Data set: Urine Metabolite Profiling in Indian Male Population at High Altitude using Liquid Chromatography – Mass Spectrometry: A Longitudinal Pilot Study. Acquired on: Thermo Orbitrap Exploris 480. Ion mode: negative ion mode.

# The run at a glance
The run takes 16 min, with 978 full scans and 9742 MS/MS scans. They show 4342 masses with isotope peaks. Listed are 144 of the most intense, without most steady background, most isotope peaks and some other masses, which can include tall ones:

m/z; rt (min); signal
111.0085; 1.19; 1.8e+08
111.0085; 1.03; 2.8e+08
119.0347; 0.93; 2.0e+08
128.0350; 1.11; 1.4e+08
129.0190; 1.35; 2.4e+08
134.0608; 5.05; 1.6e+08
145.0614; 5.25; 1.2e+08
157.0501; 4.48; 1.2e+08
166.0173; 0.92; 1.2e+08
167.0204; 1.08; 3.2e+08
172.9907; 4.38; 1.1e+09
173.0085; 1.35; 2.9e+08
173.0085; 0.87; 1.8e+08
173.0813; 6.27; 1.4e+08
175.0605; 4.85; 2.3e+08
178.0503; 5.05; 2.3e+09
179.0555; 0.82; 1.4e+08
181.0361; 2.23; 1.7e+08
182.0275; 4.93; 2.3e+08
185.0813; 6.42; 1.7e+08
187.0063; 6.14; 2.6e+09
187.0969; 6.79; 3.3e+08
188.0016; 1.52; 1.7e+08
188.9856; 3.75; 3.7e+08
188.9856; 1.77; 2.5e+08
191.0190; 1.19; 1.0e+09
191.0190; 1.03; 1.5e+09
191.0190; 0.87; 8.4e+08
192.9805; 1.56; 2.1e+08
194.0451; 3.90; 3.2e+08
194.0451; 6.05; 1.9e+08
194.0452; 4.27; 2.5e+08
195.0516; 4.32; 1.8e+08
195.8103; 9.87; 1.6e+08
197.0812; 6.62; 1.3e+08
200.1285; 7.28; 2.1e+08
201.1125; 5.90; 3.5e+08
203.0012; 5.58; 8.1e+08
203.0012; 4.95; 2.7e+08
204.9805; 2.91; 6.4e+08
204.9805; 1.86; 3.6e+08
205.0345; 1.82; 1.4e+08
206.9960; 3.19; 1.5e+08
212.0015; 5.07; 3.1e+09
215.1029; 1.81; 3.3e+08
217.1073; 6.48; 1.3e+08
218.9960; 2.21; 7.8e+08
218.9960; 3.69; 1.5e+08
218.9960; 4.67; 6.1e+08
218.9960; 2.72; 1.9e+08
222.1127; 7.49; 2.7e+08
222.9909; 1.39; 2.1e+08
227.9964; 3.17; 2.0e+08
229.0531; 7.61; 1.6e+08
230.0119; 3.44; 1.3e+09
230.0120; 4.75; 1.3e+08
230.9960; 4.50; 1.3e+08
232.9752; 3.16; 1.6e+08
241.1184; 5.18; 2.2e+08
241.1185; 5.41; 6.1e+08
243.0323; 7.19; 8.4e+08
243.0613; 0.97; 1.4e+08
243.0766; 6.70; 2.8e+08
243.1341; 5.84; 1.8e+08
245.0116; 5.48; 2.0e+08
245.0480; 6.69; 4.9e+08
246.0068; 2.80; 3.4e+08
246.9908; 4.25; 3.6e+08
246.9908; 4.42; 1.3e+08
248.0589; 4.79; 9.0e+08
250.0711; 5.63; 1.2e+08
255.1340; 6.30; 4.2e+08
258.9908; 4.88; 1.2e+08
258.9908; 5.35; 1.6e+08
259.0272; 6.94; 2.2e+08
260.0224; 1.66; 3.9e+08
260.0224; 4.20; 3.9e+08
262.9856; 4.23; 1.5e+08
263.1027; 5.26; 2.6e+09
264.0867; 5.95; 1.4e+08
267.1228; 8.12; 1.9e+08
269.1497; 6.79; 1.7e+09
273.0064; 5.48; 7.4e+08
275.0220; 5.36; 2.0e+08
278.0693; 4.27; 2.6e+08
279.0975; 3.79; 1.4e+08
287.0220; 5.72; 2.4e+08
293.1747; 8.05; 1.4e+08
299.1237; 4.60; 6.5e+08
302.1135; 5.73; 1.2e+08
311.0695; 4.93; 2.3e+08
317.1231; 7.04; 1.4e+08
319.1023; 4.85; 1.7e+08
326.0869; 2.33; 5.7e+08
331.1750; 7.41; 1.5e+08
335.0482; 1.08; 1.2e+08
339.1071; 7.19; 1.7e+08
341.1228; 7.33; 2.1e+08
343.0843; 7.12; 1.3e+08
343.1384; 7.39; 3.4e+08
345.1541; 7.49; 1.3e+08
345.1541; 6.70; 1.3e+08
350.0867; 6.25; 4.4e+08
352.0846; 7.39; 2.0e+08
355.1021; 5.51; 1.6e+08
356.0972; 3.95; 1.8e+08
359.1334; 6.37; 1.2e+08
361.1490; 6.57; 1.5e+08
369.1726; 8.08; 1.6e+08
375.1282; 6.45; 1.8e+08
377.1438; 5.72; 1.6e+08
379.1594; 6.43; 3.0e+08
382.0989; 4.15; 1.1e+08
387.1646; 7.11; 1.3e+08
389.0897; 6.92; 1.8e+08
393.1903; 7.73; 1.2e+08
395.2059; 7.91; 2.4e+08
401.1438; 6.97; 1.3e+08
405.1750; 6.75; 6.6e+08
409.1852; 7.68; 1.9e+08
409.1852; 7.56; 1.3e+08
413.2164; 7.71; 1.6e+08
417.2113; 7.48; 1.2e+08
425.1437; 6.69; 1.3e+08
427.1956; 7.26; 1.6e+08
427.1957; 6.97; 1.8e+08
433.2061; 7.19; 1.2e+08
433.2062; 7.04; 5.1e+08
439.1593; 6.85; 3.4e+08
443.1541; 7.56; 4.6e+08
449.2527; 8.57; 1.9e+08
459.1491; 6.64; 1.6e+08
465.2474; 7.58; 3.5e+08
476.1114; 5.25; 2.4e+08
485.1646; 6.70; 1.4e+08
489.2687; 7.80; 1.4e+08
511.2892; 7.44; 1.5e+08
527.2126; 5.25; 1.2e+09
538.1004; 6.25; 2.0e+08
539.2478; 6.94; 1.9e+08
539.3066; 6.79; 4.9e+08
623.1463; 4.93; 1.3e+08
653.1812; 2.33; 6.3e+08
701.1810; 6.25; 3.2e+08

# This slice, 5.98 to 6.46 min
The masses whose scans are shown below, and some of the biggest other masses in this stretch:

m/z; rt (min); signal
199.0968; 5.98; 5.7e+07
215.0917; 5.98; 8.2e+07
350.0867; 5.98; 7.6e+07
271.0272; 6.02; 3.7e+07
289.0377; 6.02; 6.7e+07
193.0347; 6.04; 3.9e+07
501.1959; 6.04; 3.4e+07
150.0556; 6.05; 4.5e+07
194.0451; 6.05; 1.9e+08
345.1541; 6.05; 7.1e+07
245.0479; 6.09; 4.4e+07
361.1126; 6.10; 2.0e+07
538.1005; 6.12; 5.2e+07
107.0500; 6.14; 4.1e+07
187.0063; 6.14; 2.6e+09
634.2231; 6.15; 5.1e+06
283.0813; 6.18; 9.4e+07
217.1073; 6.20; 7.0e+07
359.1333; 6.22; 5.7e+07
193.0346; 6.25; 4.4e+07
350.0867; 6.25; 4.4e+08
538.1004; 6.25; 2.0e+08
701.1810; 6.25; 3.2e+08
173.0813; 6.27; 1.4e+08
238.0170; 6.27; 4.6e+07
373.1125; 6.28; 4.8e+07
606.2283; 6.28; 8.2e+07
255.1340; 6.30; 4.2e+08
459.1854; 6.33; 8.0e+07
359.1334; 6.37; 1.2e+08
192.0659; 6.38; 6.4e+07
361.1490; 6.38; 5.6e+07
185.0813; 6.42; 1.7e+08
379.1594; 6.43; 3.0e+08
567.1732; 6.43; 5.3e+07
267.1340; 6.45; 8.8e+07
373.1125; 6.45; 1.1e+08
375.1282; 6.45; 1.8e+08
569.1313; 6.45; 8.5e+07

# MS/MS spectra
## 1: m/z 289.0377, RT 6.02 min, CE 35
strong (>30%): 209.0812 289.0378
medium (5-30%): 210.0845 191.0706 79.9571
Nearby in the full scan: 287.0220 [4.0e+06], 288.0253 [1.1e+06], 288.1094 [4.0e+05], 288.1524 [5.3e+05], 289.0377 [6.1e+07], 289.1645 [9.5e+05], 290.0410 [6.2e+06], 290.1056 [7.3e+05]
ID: Ion formula C11H13O7S-; adduct and structure open. Confidence 1.00.
Peak assignments: 191.0706 = C11H11O3- loss of H2O4S | 209.0812 = C11H13O4- loss of SO3 | 289.0378 = C11H13O7S- (precursor)

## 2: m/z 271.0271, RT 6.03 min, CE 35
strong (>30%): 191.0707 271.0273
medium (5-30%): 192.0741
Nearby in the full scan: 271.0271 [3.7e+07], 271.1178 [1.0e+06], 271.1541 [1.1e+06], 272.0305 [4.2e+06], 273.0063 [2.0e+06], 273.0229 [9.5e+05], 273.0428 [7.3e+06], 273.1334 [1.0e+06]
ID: Ion C11H11O6S-, likely [M-H]- of C11H12O6S; structure open. Confidence 0.99.
Structure candidates for C11H12O6S [M-H]-, most likely first: 5-(4'-Hydroxyphenyl)-gamma-valerolactone 4'-sulfate, O=C1CCC(Cc2ccc(OS(=O)(=O)O)cc2)O1 15% | 5-(Hydroxyphenyl)-gamma-valerolactone-O-sulphate, O=C1CCC(Cc2cccc(OS(=O)(=O)O)c2)O1 3% | something else 82%
Peak assignments: 191.0707 = C11H11O3- loss of SO3 | 271.0273 = C11H11O6S- (precursor)

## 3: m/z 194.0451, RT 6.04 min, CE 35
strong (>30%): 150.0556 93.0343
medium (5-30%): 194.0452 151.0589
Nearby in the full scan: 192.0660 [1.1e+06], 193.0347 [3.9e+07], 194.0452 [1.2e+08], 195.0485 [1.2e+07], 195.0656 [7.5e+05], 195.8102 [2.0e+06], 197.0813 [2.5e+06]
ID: Tentatively Salicyluric acid, O=C(O)CNC(=O)c1ccccc1O or a related isomer (C9H9NO4, [M-H]-). Confidence 0.55. Class: Carboxylic acids and derivatives.
Structure candidates for C9H9NO4 [M-H]-, most likely first: Salicyluric acid, O=C(O)CNC(=O)c1ccccc1O 35% | 4-Hydroxyhippuric acid, O=C(O)CNC(=O)c1ccc(O)cc1 5% | something else 60%
Peak assignments: 93.0343 = C6H5O- loss of C3H3NO3 | 150.0556 = C8H8NO2- loss of CO2 | 194.0452 = C9H8NO4- (precursor)

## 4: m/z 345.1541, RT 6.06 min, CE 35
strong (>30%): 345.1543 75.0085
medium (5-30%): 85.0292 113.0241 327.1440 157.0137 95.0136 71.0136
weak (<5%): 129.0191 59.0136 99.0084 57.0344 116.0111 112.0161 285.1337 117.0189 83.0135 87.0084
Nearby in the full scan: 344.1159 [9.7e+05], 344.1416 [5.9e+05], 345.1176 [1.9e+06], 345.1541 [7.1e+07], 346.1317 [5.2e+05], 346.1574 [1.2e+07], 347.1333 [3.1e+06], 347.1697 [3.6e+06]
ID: Ion C16H25O8-, likely [M-H]- of C16H26O8; structure open. Confidence 0.93.
Peak assignments: 57.0344 = C3H5O- | 59.0136 = C2H3O2- | 71.0136 = C3H3O2- | 75.0085 = C2H3O3- | 83.0135 = C4H3O2- | 85.0292 = C4H5O2- | 87.0084 = C3H3O3- | 95.0136 = C5H3O2- | 99.0084 = C4H3O3- | 113.0241 = C5H5O3- | 117.0189 = C4H5O4- | 129.0191 = C5H5O4- | 157.0137 = C6H5O5- loss of C10H20O3 | 285.1337 = C14H21O6- loss of C2H4O2 | 327.1440 = C16H23O7- loss of H2O | 345.1543 = C16H25O8- (precursor)

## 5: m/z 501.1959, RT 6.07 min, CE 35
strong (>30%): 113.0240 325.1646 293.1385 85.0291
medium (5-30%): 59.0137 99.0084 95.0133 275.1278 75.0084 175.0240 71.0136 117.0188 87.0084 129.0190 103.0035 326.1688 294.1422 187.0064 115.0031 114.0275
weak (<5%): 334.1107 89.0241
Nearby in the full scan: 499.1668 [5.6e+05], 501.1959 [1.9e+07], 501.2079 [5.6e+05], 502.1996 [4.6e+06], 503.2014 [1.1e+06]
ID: Ion C23H33O12-, likely [M-H]- of C23H34O12; structure open. Confidence 0.99.
Peak assignments: 59.0137 = C2H3O2- | 71.0136 = C3H3O2- | 75.0084 = C2H3O3- | 85.0291 = C4H5O2- | 87.0084 = C3H3O3- | 89.0241 = C3H5O3- | 95.0133 = C5H3O2- | 99.0084 = C4H3O3- | 103.0035 = C3H3O4- | 113.0240 = C5H5O3- | 115.0031 = C4H3O4- | 117.0188 = C4H5O4- | 129.0190 = C5H5O4- | 175.0240 = C6H7O6- | 275.1278 = C16H19O4- | 293.1385 = C16H21O5- | 325.1646 = C17H25O6- loss of C6H8O6

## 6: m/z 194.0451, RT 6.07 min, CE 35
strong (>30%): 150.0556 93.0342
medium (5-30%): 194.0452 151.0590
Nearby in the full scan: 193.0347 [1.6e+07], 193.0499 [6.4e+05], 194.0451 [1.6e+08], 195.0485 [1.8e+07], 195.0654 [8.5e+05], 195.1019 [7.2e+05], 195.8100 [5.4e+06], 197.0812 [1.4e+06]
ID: Tentatively Salicyluric acid, O=C(O)CNC(=O)c1ccccc1O or a related isomer (C9H9NO4, [M-H]-). Confidence 0.55. Class: Carboxylic acids and derivatives.
Structure candidates for C9H9NO4 [M-H]-, most likely first: Salicyluric acid, O=C(O)CNC(=O)c1ccccc1O 35% | 4-Hydroxyhippuric acid, O=C(O)CNC(=O)c1ccc(O)cc1 5% | something else 60%
Peak assignments: 93.0342 = C6H5O- loss of C3H3NO3 | 150.0556 = C8H8NO2- loss of CO2 | 194.0452 = C9H8NO4- (precursor)

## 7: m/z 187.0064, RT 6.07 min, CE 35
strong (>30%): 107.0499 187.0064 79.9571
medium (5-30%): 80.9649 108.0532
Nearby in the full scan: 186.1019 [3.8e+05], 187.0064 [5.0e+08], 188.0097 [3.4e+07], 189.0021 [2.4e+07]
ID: Likely p-Cresol sulfate, Cc1ccc(OS(=O)(=O)O)cc1 (C7H8O4S, [M-H]-). Confidence 0.74. Class: Organic sulfuric acids and derivatives.
Structure candidates for C7H8O4S [M-H]-, most likely first: p-Cresol sulfate, Cc1ccc(OS(=O)(=O)O)cc1 74% | o-cresol sulfate, Cc1ccccc1OS(=O)(=O)O 5% | something else 21%
Peak assignments: 80.9649 = HO3S- loss of C7H6O | 107.0499 = C7H7O- (piece *Oc1ccc(C)cc1) | 187.0064 = C7H7O4S- (precursor)

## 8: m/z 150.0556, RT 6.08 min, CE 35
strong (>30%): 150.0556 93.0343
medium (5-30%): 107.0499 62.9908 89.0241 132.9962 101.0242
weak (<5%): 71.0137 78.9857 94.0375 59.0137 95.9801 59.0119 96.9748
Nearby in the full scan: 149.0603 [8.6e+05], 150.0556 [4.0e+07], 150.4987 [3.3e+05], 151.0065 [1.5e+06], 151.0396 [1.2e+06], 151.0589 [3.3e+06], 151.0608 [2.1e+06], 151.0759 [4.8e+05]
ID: Comes out with scan 3, whose fragments include this mass, so it may be a piece formed before the scan. Going by this scan only: Ion C8H8NO2-, likely [M-H]- of C8H9NO2; structure open. Confidence 0.99.
Structure candidates for C8H9NO2 [M-H]-, most likely first: Mandelamide, NC(=O)C(O)c1ccccc1 18% | 4-Hydroxyphenylacetamide, NC(=O)Cc1ccc(O)cc1 8% | something else 74%
Peak assignments: 59.0137 = C2H3O2- loss of C6H5N | 71.0137 = C3H3O2- loss of C5H5N | 93.0343 = C6H5O- loss of C2H3NO | 107.0499 = C7H7O- loss of HNCO | 150.0556 = C8H8NO2- (precursor)

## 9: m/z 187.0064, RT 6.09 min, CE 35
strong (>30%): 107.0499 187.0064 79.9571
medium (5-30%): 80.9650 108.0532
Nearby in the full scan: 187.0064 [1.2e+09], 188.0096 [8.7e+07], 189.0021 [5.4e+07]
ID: Likely p-Cresol sulfate, Cc1ccc(OS(=O)(=O)O)cc1 (C7H8O4S, [M-H]-). Confidence 0.74. Class: Organic sulfuric acids and derivatives.
Structure candidates for C7H8O4S [M-H]-, most likely first: p-Cresol sulfate, Cc1ccc(OS(=O)(=O)O)cc1 74% | o-cresol sulfate, Cc1ccccc1OS(=O)(=O)O 5% | something else 21%
Peak assignments: 80.9650 = HO3S- loss of C7H6O | 107.0499 = C7H7O- (piece *Oc1ccc(C)cc1) | 187.0064 = C7H7O4S- (precursor)

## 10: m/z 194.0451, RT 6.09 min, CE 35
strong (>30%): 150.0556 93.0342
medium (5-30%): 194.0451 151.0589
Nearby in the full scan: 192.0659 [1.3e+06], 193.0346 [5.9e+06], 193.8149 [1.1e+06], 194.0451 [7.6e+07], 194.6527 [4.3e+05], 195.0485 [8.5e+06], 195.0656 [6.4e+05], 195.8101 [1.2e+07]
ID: Tentatively Salicyluric acid, O=C(O)CNC(=O)c1ccccc1O or a related isomer (C9H9NO4, [M-H]-). Confidence 0.55. Class: Carboxylic acids and derivatives.
Structure candidates for C9H9NO4 [M-H]-, most likely first: Salicyluric acid, O=C(O)CNC(=O)c1ccccc1O 35% | 4-Hydroxyhippuric acid, O=C(O)CNC(=O)c1ccc(O)cc1 5% | something else 60%
Peak assignments: 93.0342 = C6H5O- loss of C3H3NO3 | 150.0556 = C8H8NO2- loss of CO2 | 194.0451 = C9H8NO4- (precursor)

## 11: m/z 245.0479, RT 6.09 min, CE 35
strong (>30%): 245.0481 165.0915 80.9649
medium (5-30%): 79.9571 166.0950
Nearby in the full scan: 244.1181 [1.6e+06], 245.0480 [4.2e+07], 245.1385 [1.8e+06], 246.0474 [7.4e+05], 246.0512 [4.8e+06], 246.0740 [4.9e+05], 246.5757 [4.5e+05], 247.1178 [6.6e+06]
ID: Ion C10H13O5S-, likely [M-H]- of C10H14O5S; structure open. Confidence 1.00. Class: Organic sulfuric acids and derivatives.
Structure candidates for C10H14O5S [M-H]-, most likely first: (3-tert-butyl-4-hydroxyphenyl) hydrogen sulfate, CC(C)(C)c1cc(OS(=O)(=O)O)ccc1O 41% | (2-tert-butyl-4-hydroxyphenyl) hydrogen sulfate, CC(C)(C)c1cc(O)ccc1OS(=O)(=O)O (in silico) 6% | something else 53%
Peak assignments: 80.9649 = HO3S- loss of C10H12O2 | 165.0915 = C10H13O2- loss of SO3 | 245.0481 = C10H13O5S- (precursor)

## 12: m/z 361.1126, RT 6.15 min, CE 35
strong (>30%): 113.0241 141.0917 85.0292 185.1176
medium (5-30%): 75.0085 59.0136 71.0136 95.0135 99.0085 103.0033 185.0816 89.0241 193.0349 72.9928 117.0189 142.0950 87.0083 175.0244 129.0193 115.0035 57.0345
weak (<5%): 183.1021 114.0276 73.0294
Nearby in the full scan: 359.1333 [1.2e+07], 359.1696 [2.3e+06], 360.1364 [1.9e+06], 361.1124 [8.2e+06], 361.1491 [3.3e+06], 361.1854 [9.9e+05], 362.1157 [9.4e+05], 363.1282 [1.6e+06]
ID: Ion C15H21O10-, likely [M-H]- of C15H22O10; structure open. Confidence 0.99. Class: Organooxygen compounds.
Peak assignments: 57.0345 = C3H5O- | 59.0136 = C2H3O2- | 71.0136 = C3H3O2- | 72.9928 = C2HO3- | 73.0294 = C3H5O2- | 75.0085 = C2H3O3- | 85.0292 = C4H5O2- | 87.0083 = C3H3O3- | 89.0241 = C3H5O3- | 95.0135 = C5H3O2- | 99.0085 = C4H3O3- | 103.0033 = C3H3O4- | 113.0241 = C5H5O3- | 115.0035 = C4H3O4- | 117.0189 = C4H5O4- | 129.0193 = C5H5O4- | 141.0917 = C8H13O2- | 175.0244 = C6H7O6- loss of C9H14O4 | 183.1021 = C10H15O3- loss of C5H6O7 | 185.0816 = C9H13O4- loss of C6H8O6 | 185.1176 = C10H17O3- loss of C5H4O7 | 193.0349 = C6H9O7- loss of C9H12O3

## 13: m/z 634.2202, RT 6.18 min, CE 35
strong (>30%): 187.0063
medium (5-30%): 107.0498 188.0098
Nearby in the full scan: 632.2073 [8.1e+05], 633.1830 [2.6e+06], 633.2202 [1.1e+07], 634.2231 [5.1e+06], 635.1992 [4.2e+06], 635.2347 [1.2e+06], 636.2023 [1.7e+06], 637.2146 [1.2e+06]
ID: Ranked ion formulas (unconfirmed): C33H36N3O8S- 0.34. Small ions: 107.0498 C7H7O-.

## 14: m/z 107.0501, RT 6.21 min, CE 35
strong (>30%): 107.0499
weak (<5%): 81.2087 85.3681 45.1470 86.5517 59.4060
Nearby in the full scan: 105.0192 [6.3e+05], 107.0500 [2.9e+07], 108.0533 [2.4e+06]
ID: Elutes with scan 7, which has this ion among its fragments, so it may be a piece formed before the scan. Without that clue: Ion formula C7H7O-; adduct and structure open. May be an in-source fragment.

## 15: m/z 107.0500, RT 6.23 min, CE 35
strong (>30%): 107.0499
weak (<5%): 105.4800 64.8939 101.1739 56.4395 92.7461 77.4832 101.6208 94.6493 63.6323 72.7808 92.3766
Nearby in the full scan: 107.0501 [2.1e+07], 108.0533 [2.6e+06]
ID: Appears at about the same time as scan 7, which has this ion among its fragments, so it may be a piece formed before the scan. Without that clue: Ion formula C7H7O-; adduct and structure open. May be an in-source fragment.

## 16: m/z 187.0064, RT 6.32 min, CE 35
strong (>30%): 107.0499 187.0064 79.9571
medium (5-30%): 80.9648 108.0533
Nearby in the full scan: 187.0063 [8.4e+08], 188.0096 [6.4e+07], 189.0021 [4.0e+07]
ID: Ion formula C7H7O4S-; adduct and structure open. Confidence 1.00. Class: Organic sulfuric acids and derivatives.
Peak assignments: 80.9648 = HO3S- loss of C7H6O | 107.0499 = C7H7O- loss of SO3 | 187.0064 = C7H7O4S- (precursor)

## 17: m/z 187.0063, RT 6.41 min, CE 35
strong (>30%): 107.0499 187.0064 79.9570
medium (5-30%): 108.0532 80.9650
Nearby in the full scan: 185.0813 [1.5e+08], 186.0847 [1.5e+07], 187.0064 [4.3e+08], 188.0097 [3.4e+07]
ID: Ion formula C7H7O4S-; adduct and structure open. Confidence 1.00. Class: Organic sulfuric acids and derivatives.
Peak assignments: 80.9650 = HO3S- loss of C7H6O | 107.0499 = C7H7O- loss of SO3 | 187.0064 = C7H7O4S- (precursor)

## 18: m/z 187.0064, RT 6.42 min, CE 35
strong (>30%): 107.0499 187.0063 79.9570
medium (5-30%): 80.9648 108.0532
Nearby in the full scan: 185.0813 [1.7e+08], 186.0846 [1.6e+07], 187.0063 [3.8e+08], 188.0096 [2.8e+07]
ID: Ion formula C7H7O4S-; adduct and structure open. Confidence 1.00. Class: Organic sulfuric acids and derivatives.
Peak assignments: 80.9648 = HO3S- loss of C7H6O | 107.0499 = C7H7O- loss of SO3 | 187.0063 = C7H7O4S- (precursor)

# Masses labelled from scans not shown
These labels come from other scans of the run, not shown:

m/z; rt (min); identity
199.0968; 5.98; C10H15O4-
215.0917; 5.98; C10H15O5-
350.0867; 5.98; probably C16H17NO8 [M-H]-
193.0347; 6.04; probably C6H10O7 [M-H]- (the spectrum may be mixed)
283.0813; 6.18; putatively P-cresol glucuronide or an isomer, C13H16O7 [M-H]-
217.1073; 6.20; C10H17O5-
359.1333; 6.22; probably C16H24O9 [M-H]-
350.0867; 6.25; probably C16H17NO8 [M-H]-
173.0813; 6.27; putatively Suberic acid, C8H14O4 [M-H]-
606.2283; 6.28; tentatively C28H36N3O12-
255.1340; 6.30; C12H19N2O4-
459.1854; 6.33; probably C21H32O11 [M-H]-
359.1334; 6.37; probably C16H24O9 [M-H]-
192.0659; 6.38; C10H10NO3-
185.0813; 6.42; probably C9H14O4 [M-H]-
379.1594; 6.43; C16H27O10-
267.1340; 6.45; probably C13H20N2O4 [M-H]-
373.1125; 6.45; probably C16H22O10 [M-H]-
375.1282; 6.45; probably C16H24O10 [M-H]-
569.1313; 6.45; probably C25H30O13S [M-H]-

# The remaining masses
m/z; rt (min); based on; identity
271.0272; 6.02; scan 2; probably C11H12O6S [M-H]-
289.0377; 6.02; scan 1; C11H13O7S-
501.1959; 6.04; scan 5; probably C23H34O12 [M-H]-
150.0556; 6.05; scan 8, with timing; C8H8NO2-, probably an in-source fragment of the molecule that gives 194.0451 (tentatively Salicyluric acid or an isomer)
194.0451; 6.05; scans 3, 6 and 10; tentatively Salicyluric acid or an isomer, C9H9NO4 [M-H]-
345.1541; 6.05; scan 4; probably C16H26O8 [M-H]-
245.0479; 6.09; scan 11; probably C10H14O5S [M-H]-
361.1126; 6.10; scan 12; probably C15H22O10 [M-H]-
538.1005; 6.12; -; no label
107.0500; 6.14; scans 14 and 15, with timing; C7H7O-, probably an in-source fragment of the molecule that gives 187.0063 (likely p-Cresol sulfate)
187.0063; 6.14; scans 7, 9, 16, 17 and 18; likely p-Cresol sulfate, C7H8O4S [M-H]-
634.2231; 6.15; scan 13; no label
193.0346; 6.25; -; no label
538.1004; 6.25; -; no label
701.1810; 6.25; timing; probably [2M-H]- of the molecule that gives 350.0867 (C16H17NO8)
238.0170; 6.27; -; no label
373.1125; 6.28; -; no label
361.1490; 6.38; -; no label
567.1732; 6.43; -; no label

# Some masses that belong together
- At 6.05 min, 2 masses probably come from one molecule, tentatively Salicyluric acid or an isomer (C9H9NO4): 194.0451 [M-H]- and 150.0556 fragment.
- At 6.14 min, 2 masses probably come from one molecule, likely p-Cresol sulfate (C7H8O4S): 187.0063 [M-H]- and 107.0500 fragment.
- At 6.25 min, 2 masses probably come from one molecule, C16H17NO8: 350.0867 [M-H]- and 701.1810 [2M-H]-.